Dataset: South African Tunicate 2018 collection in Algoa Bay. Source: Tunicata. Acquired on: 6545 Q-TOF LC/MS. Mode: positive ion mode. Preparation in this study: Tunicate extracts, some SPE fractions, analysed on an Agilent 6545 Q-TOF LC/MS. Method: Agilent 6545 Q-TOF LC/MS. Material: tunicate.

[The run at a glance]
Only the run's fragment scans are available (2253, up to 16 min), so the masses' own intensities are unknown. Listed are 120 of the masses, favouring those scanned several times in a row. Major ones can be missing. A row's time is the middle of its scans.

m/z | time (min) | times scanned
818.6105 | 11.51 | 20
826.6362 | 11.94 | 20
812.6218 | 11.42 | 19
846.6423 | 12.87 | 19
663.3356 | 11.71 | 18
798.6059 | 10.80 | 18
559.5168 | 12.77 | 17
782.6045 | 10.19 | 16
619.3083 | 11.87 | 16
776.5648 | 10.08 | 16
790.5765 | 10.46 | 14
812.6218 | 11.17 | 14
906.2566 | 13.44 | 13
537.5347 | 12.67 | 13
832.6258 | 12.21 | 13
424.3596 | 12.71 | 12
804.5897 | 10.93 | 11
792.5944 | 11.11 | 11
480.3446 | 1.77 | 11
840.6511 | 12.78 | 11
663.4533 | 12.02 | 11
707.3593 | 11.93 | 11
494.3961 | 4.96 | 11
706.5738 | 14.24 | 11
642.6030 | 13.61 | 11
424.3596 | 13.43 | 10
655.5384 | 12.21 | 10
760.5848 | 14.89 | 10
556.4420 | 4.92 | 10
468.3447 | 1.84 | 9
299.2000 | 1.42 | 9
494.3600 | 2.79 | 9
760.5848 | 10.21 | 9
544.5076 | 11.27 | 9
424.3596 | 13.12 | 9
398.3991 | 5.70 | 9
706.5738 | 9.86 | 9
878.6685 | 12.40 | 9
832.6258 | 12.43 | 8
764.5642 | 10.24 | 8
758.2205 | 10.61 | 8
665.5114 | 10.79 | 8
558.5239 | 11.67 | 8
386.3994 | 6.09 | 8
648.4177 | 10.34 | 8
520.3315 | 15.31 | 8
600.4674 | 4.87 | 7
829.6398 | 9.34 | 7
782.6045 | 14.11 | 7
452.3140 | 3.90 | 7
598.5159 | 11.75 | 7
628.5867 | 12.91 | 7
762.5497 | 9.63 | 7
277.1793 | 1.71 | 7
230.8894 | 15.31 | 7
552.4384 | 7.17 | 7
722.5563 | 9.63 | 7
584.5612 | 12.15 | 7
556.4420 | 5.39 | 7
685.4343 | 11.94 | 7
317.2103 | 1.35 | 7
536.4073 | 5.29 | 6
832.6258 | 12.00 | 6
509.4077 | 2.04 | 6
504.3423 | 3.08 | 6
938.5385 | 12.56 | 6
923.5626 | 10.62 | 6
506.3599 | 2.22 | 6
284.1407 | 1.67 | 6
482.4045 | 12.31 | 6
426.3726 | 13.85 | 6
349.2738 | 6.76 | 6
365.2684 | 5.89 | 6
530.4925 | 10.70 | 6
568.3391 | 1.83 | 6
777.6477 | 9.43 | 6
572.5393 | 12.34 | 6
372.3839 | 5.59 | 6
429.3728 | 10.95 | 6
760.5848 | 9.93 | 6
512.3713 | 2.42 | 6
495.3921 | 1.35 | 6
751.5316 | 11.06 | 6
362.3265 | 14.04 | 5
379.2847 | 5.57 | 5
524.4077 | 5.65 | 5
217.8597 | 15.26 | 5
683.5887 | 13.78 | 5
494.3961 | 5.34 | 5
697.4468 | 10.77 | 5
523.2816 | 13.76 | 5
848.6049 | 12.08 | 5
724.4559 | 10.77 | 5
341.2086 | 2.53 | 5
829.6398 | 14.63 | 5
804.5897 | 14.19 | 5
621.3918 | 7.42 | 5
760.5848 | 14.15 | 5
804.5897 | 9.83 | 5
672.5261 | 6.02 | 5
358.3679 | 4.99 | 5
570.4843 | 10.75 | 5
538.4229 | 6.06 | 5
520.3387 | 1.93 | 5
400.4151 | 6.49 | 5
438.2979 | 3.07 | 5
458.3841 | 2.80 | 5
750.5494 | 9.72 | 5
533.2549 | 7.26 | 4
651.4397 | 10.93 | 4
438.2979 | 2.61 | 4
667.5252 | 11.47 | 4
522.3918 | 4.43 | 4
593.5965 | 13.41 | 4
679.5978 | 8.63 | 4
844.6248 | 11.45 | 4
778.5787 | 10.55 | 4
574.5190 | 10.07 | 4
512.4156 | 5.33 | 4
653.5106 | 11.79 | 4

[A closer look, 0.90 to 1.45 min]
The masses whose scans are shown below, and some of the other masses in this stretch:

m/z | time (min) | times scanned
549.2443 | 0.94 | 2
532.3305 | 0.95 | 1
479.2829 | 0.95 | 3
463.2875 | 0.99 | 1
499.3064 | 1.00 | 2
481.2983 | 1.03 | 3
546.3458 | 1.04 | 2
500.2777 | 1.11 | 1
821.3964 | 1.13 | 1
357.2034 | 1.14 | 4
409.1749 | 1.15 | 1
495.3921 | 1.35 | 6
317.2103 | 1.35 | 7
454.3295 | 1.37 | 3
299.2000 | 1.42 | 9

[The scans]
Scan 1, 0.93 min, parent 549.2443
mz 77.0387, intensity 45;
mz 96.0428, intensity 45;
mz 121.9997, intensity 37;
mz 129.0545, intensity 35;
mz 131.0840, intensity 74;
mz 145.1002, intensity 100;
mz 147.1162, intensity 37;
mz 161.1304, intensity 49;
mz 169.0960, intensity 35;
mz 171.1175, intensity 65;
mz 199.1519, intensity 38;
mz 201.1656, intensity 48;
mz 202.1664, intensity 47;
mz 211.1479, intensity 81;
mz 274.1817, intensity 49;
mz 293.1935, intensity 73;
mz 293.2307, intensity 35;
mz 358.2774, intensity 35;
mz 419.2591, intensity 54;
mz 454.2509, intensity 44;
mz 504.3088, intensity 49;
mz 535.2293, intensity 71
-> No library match. No confident formula. Fragments with one fitting formula: 147.1162 C11H15+, 145.1002 C11H13+, 129.0545 C6H9O3+, 77.0387 C6H5+.

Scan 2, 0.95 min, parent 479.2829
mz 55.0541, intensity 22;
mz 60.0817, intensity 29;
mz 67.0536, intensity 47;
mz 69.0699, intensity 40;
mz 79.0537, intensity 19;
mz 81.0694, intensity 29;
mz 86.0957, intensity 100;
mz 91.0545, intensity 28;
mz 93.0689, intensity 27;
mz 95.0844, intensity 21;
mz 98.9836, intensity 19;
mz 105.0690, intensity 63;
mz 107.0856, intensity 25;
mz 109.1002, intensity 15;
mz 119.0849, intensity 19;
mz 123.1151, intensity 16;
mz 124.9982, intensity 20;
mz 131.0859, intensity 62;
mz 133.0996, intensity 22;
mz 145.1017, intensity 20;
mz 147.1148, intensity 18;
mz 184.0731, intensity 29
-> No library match. No confident formula. Fragments with one fitting formula: 145.1017 C11H13+, 131.0859 C10H11+, 119.0849 C9H11+, 109.1002 C8H13+, 107.0856 C8H11+, 105.0690 C8H9+, 95.0844 C7H11+, 93.0689 C7H9+, 91.0545 C7H7+, 86.0957 C5H12N+, 81.0694 C6H9+, 79.0537 C6H7+, 69.0699 C5H9+, 67.0536 C5H7+, 55.0541 C4H7+. Often a marker: 91.0545 (benzyl or tropylium); isomers are possible.

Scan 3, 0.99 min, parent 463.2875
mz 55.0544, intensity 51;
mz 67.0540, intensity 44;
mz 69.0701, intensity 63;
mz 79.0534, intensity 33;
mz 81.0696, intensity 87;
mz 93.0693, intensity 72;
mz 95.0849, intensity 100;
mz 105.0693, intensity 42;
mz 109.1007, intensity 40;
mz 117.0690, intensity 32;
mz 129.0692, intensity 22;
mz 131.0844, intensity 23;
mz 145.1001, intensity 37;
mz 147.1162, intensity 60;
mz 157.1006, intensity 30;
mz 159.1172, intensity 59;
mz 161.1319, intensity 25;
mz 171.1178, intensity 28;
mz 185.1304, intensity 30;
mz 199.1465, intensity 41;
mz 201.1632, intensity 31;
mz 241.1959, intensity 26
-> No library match. No confident formula. Fragments with one fitting formula: 161.1319 C12H17+, 159.1172 C12H15+, 157.1006 C12H13+, 147.1162 C11H15+, 145.1001 C11H13+, 131.0844 C10H11+, 129.0692 C10H9+, 117.0690 C9H9+, 109.1007 C8H13+, 105.0693 C8H9+, 95.0849 C7H11+, 93.0693 C7H9+, 81.0696 C6H9+, 79.0534 C6H7+, 69.0701 C5H9+, 67.0540 C5H7+, 55.0544 C4H7+.

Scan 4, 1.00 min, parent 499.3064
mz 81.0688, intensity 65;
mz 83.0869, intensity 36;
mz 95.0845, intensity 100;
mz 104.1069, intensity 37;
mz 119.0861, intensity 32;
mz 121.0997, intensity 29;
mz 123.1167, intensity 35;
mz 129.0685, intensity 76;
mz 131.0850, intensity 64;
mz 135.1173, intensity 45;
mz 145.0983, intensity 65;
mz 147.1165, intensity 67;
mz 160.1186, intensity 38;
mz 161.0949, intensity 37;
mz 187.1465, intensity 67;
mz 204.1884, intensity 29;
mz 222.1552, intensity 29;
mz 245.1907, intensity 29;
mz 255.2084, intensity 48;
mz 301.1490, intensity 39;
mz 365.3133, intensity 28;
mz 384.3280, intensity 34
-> Ion formula probably C30H43O6+.
Peak formulas, by exact mass:
m/z 81.0688 C6H9+
m/z 95.0845 C7H11+
m/z 119.0861 C9H11+
m/z 123.1167 C9H15+
m/z 129.0685 C10H9+
m/z 131.0850 C10H11+
m/z 135.1173 C10H15+
m/z 147.1165 C11H15+
m/z 161.0949 C11H13O+
m/z 187.1465 C14H19+
m/z 245.1907 C17H25O+
m/z 255.2084 C19H27+

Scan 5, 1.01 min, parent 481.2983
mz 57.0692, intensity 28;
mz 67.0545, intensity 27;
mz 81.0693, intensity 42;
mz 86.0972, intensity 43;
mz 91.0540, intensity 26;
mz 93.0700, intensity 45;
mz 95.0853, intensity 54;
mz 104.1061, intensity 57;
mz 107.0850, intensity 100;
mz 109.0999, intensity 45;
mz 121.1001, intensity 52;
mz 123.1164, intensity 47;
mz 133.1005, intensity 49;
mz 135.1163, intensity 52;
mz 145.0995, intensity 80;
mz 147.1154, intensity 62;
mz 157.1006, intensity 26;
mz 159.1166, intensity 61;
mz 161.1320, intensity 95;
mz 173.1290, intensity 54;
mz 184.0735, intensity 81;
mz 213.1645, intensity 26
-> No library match. No confident formula. Fragments with one fitting formula: 161.1320 C12H17+, 159.1166 C12H15+, 157.1006 C12H13+, 135.1163 C10H15+, 133.1005 C10H13+, 123.1164 C9H15+, 121.1001 C9H13+, 109.0999 C8H13+, 107.0850 C8H11+, 104.1061 C5H14NO+, 95.0853 C7H11+, 93.0700 C7H9+, 91.0540 C7H7+, 81.0693 C6H9+, 67.0545 C5H7+, 57.0692 C4H9+. Often a marker: 104.1061 (choline), 91.0540 (benzyl or tropylium); isomers are possible.

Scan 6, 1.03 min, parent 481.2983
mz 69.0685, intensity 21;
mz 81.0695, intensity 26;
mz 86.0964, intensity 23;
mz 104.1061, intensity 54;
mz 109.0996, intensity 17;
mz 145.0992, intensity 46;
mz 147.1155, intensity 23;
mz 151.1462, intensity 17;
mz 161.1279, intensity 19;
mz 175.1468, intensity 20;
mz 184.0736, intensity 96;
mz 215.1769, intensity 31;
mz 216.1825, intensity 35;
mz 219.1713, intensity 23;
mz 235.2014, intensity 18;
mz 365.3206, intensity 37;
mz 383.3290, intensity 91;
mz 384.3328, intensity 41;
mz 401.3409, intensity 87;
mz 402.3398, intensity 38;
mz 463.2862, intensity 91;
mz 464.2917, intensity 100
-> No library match. No confident formula. Mass differences fit H2O to 463.2862, SO3 to 401.3409. Fragments with one fitting formula: 147.1155 C11H15+, 104.1061 C5H14NO+, 86.0964 C5H12N+, 81.0695 C6H9+. Often a marker: 104.1061 (choline); isomers are possible.

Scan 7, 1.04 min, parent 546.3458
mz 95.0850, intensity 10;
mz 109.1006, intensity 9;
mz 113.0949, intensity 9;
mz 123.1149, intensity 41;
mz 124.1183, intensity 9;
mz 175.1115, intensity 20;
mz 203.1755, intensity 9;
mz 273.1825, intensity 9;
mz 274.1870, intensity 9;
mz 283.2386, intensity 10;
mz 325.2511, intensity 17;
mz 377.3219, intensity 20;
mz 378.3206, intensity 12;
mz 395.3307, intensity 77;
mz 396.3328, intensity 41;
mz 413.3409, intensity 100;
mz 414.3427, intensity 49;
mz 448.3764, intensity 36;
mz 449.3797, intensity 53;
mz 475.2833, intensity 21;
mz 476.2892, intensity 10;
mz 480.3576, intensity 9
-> Ion formula probably C28H52NO7S+. This scan alone may not settle the call.

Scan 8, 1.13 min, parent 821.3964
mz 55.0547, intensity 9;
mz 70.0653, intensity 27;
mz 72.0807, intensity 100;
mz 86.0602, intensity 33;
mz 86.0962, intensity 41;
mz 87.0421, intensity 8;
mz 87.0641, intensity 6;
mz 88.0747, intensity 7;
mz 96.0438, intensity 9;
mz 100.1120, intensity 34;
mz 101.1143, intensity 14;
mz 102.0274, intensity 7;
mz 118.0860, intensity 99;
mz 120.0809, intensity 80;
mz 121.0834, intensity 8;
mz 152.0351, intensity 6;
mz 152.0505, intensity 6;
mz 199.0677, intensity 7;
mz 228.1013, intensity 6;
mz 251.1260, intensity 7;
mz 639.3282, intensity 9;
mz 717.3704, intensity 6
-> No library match. No confident formula. Fragments with one fitting formula: 120.0809 C8H10N+, 118.0860 C5H12NO2+, 100.1120 C6H14N+, 88.0747 C4H10NO+, 86.0962 C5H12N+, 86.0602 C4H8NO+, 72.0807 C4H10N+, 70.0653 C4H8N+, 55.0547 C4H7+. Often a marker: 120.0809 (phenylalanine immonium), 86.0962 (leucine or isoleucine immonium), 70.0653 (proline immonium); isomers are possible.

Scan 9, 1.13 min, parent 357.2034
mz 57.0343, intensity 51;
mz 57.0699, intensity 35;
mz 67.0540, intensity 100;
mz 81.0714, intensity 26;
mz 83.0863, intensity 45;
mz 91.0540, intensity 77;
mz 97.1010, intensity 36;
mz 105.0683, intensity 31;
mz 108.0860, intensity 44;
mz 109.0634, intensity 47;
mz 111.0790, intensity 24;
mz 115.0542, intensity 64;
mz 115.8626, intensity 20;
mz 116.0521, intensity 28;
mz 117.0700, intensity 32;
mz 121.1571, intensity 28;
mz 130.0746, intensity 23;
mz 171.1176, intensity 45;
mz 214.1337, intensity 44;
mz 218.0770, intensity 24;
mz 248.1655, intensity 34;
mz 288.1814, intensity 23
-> Likely formula C20H30O4 ([M+Na]+, ion C20H30NaO4+).
Peak formulas, by exact mass:
m/z 57.0343 C3H5O+
m/z 57.0699 C4H9+
m/z 67.0540 C5H7+
m/z 91.0540 C7H7+
m/z 97.1010 C7H13+
m/z 115.0542 C9H7+
m/z 117.0700 C9H9+
m/z 214.1337 C15H18O+•

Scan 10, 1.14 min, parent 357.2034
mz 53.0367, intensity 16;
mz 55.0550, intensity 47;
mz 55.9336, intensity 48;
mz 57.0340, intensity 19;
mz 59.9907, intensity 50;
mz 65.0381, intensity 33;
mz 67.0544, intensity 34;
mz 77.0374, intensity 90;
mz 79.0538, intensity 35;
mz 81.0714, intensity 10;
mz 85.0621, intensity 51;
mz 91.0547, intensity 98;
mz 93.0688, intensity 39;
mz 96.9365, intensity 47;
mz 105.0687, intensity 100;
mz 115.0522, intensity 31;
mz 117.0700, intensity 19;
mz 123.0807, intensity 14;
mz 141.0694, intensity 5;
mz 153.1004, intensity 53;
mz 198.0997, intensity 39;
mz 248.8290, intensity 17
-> Likely formula C20H30O4 ([M+Na]+, ion C20H30NaO4+).
Peak formulas, by exact mass:
m/z 55.0550 C4H7+
m/z 57.0340 C3H5O+
m/z 65.0381 C5H5+
m/z 67.0544 C5H7+
m/z 77.0374 C6H5+
m/z 79.0538 C6H7+
m/z 91.0547 C7H7+
m/z 93.0688 C7H9+
m/z 105.0687 C8H9+
m/z 117.0700 C9H9+
m/z 123.0807 C8H11O+
m/z 141.0694 C11H9+
m/z 198.0997 C12H15NaO+•

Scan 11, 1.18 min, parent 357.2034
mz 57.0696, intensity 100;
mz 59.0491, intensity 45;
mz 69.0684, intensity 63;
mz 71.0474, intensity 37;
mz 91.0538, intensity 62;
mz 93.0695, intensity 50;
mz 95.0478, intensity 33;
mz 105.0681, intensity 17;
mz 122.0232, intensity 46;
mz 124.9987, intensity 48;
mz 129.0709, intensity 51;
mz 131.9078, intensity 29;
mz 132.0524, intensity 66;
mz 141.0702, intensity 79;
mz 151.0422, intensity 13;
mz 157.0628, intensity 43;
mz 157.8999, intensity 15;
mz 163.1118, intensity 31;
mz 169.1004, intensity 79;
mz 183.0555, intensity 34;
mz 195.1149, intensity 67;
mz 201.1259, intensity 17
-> Ion formula probably C20H30NaO4+.
Peak formulas, by exact mass:
m/z 57.0696 C4H9+
m/z 59.0491 C3H7O+
m/z 91.0538 C7H7+
m/z 93.0695 C7H9+
m/z 141.0702 C11H9+
m/z 157.0628 C9H10NaO+
m/z 163.1118 C11H15O+
m/z 169.1004 C13H13+
m/z 201.1259 C14H17O+

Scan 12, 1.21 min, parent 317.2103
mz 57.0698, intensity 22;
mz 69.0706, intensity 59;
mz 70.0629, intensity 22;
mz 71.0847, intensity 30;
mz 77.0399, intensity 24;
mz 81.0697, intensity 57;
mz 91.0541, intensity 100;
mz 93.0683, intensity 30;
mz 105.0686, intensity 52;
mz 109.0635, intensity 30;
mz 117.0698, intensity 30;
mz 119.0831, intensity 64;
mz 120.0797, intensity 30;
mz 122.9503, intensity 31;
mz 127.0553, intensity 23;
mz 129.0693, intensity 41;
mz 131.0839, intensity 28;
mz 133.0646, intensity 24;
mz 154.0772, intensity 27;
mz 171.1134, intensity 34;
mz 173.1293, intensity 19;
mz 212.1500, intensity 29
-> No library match. No confident formula. Fragments with one fitting formula: 129.0693 C10H9+, 117.0698 C9H9+, 91.0541 C7H7+, 81.0697 C6H9+, 71.0847 C5H11+, 69.0706 C5H9+, 57.0698 C4H9+. Often a marker: 91.0541 (benzyl or tropylium); isomers are possible.

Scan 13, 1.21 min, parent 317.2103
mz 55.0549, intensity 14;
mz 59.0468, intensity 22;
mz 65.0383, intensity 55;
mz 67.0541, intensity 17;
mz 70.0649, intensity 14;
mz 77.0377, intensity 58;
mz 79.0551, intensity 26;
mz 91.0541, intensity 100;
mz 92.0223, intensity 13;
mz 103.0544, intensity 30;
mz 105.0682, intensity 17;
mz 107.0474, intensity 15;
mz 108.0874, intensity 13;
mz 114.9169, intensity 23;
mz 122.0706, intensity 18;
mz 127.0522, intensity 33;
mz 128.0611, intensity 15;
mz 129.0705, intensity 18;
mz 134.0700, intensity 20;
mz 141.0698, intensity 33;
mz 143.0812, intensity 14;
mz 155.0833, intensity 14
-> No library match. No confident formula. Fragments with one fitting formula: 141.0698 C11H9+, 103.0544 C8H7+, 91.0541 C7H7+, 77.0377 C6H5+, 70.0649 C4H8N+, 67.0541 C5H7+, 65.0383 C5H5+, 55.0549 C4H7+. Often a marker: 91.0541 (benzyl or tropylium); isomers are possible.

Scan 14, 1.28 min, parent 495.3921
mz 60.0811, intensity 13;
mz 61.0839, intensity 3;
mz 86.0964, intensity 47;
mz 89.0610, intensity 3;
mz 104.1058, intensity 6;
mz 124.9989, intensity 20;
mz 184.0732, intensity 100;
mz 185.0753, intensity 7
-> Ion formula probably C25H56N2O5P+.
Peak formulas, by exact mass:
m/z 60.0811 C3H10N+
m/z 86.0964 C5H12N+
m/z 104.1058 C5H14NO+
m/z 124.9989 C2H6O4P+
m/z 184.0732 C5H15NO4P+

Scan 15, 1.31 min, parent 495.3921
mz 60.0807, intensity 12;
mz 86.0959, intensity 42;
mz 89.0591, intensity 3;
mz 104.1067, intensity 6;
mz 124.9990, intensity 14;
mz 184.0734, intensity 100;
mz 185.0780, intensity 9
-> Ion formula probably C25H56N2O5P+.
Peak formulas, by exact mass:
m/z 60.0807 C3H10N+
m/z 86.0959 C5H12N+
m/z 104.1067 C5H14NO+
m/z 124.9990 C2H6O4P+
m/z 184.0734 C5H15NO4P+

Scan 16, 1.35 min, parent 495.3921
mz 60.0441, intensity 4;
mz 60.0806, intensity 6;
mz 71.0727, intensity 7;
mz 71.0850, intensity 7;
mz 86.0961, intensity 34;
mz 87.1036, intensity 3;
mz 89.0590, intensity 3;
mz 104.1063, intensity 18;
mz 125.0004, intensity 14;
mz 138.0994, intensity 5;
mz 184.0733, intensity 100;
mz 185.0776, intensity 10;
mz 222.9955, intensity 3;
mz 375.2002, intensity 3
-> Ion formula probably C25H56N2O5P+.
Peak formulas, by exact mass:
m/z 60.0441 C2H6NO+
m/z 60.0806 C3H10N+
m/z 71.0850 C5H11+
m/z 86.0961 C5H12N+
m/z 104.1063 C5H14NO+
m/z 125.0004 C2H6O4P+
m/z 184.0733 C5H15NO4P+

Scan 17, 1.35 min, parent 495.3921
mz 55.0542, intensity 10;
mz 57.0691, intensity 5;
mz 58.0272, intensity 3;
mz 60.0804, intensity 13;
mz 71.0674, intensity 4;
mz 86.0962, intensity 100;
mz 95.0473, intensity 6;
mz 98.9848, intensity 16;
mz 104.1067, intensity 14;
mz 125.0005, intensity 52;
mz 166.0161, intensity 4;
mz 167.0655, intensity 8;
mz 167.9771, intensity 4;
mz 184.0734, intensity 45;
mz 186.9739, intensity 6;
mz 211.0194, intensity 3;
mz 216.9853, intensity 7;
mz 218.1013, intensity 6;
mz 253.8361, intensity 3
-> Ion formula probably C25H56N2O5P+.
Peak formulas, by exact mass:
m/z 55.0542 C4H7+
m/z 57.0691 C4H9+
m/z 60.0804 C3H10N+
m/z 86.0962 C5H12N+
m/z 98.9848 H4O4P+
m/z 104.1067 C5H14NO+
m/z 184.0734 C5H15NO4P+

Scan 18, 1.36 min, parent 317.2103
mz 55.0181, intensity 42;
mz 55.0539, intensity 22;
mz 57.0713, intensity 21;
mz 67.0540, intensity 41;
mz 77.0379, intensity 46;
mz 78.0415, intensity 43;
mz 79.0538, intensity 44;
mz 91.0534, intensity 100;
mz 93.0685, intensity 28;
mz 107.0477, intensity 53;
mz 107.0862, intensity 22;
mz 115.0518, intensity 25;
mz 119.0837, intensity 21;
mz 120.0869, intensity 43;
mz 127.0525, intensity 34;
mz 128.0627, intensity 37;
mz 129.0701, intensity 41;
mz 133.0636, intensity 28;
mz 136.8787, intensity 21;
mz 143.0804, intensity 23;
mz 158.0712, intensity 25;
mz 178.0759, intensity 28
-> Ion formula probably C20H29O3+.

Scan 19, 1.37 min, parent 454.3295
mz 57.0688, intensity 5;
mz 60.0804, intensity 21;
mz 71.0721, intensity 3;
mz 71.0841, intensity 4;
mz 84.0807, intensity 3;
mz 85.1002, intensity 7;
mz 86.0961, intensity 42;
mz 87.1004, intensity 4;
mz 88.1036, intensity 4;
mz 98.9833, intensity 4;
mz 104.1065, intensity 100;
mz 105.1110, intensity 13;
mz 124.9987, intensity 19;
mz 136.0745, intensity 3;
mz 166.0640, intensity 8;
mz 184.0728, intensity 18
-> Likely the lipid LPC O-14:0 (C22H48NO6P, [M+H]+).
Peak formulas, by exact mass:
m/z 57.0688 C4H9+
m/z 60.0804 C3H10N+
m/z 85.1002 C6H13+
m/z 86.0961 C5H12N+
m/z 104.1065 C5H14NO+
m/z 124.9987 C2H6O4P+
m/z 184.0728 C5H15NO4P+

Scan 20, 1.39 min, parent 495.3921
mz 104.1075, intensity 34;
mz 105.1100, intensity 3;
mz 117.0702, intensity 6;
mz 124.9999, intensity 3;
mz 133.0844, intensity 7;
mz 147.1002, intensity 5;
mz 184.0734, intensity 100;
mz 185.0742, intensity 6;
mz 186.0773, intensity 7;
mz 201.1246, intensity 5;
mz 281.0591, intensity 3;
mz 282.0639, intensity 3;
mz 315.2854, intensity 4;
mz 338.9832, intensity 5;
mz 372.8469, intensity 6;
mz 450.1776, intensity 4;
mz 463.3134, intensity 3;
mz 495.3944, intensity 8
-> Ion formula probably C25H56N2O5P+.
Peak formulas, by exact mass:
m/z 104.1075 C5H14NO+
m/z 117.0702 C9H9+
m/z 184.0734 C5H15NO4P+
m/z 495.3944 precursor

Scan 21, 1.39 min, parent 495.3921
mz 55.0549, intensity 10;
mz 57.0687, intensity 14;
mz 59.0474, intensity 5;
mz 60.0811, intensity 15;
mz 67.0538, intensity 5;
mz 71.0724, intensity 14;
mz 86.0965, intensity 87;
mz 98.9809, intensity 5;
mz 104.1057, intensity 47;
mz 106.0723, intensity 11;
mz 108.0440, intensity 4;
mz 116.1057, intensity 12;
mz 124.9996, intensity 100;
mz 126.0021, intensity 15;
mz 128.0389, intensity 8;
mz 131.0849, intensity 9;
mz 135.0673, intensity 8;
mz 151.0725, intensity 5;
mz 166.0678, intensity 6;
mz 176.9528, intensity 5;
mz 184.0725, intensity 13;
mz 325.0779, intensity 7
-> Ion formula probably C25H56N2O5P+.
Candidates, with the chance of each:
CCCCCCCCC=CCCCCCCCCOCCOP(=O)([O-])OCC[N+](C)(C)C as [M+NH4]+: 0.07
CCCCCCCCCCCCCCCCOCC(CNC)OP(=O)(O)OCC[N+](C)(C)C as [M]+: 0.05
CCCCCCCCCCCCCCCCOCC(CNC)OP(=O)([O-])OCC[N+](C)(C)C as [M+H]+: 0.05
CCCCCCCCCCCCCCCCCOCC(CN)OP(=O)(O)OCC[N+](C)(C)C as [M]+: 0.04
something else: 0.79
Peak formulas, by exact mass:
m/z 55.0549 C4H7+
m/z 57.0687 C4H9+
m/z 60.0811 C3H10N+
m/z 67.0538 C5H7+
m/z 86.0965 C5H12N+
m/z 104.1057 C5H14NO+
m/z 108.0440 C6H6NO+
m/z 116.1057 C6H14NO+
m/z 124.9996 C2H6O4P+
m/z 131.0849 C10H11+
m/z 184.0725 C5H15NO4P+

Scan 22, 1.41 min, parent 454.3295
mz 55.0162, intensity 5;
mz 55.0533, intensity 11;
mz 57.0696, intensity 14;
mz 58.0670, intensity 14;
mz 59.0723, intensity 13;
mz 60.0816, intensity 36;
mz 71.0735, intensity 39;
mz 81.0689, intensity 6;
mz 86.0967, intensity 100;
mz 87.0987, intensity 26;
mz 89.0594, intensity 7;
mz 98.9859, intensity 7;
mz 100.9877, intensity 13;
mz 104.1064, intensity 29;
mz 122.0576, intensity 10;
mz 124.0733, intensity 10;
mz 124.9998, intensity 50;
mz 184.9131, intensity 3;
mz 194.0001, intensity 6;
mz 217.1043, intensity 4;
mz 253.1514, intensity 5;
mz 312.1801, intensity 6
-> Likely formula C22H48NO6P ([M+H]+, ion C22H49NO6P+). Likely class: Glycerophospholipids.
Peak formulas, by exact mass:
m/z 55.0533 C4H7+
m/z 57.0696 C4H9+
m/z 81.0689 C6H9+
m/z 86.0967 C5H12N+
m/z 104.1064 C5H14NO+
m/z 124.9998 C2H6O4P+

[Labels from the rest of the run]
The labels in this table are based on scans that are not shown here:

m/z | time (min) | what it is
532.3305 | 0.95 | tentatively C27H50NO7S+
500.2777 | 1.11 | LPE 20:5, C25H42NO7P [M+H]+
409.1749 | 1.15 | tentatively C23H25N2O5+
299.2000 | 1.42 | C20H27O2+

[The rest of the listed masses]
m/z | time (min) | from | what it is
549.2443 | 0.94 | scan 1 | not assigned
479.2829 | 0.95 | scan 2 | not assigned
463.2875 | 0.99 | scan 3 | not assigned
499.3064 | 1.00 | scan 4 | tentatively C30H43O6+
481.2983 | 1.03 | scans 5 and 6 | not assigned
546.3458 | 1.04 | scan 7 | tentatively C28H52NO7S+
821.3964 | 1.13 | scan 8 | not assigned
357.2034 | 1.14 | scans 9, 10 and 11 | probably C20H30O4 [M+Na]+
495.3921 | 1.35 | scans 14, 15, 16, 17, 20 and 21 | tentatively C25H56N2O5P+
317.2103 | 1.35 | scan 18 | tentatively C20H29O3+
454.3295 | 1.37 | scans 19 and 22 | likely LPC O-14:0, C22H48NO6P [M+H]+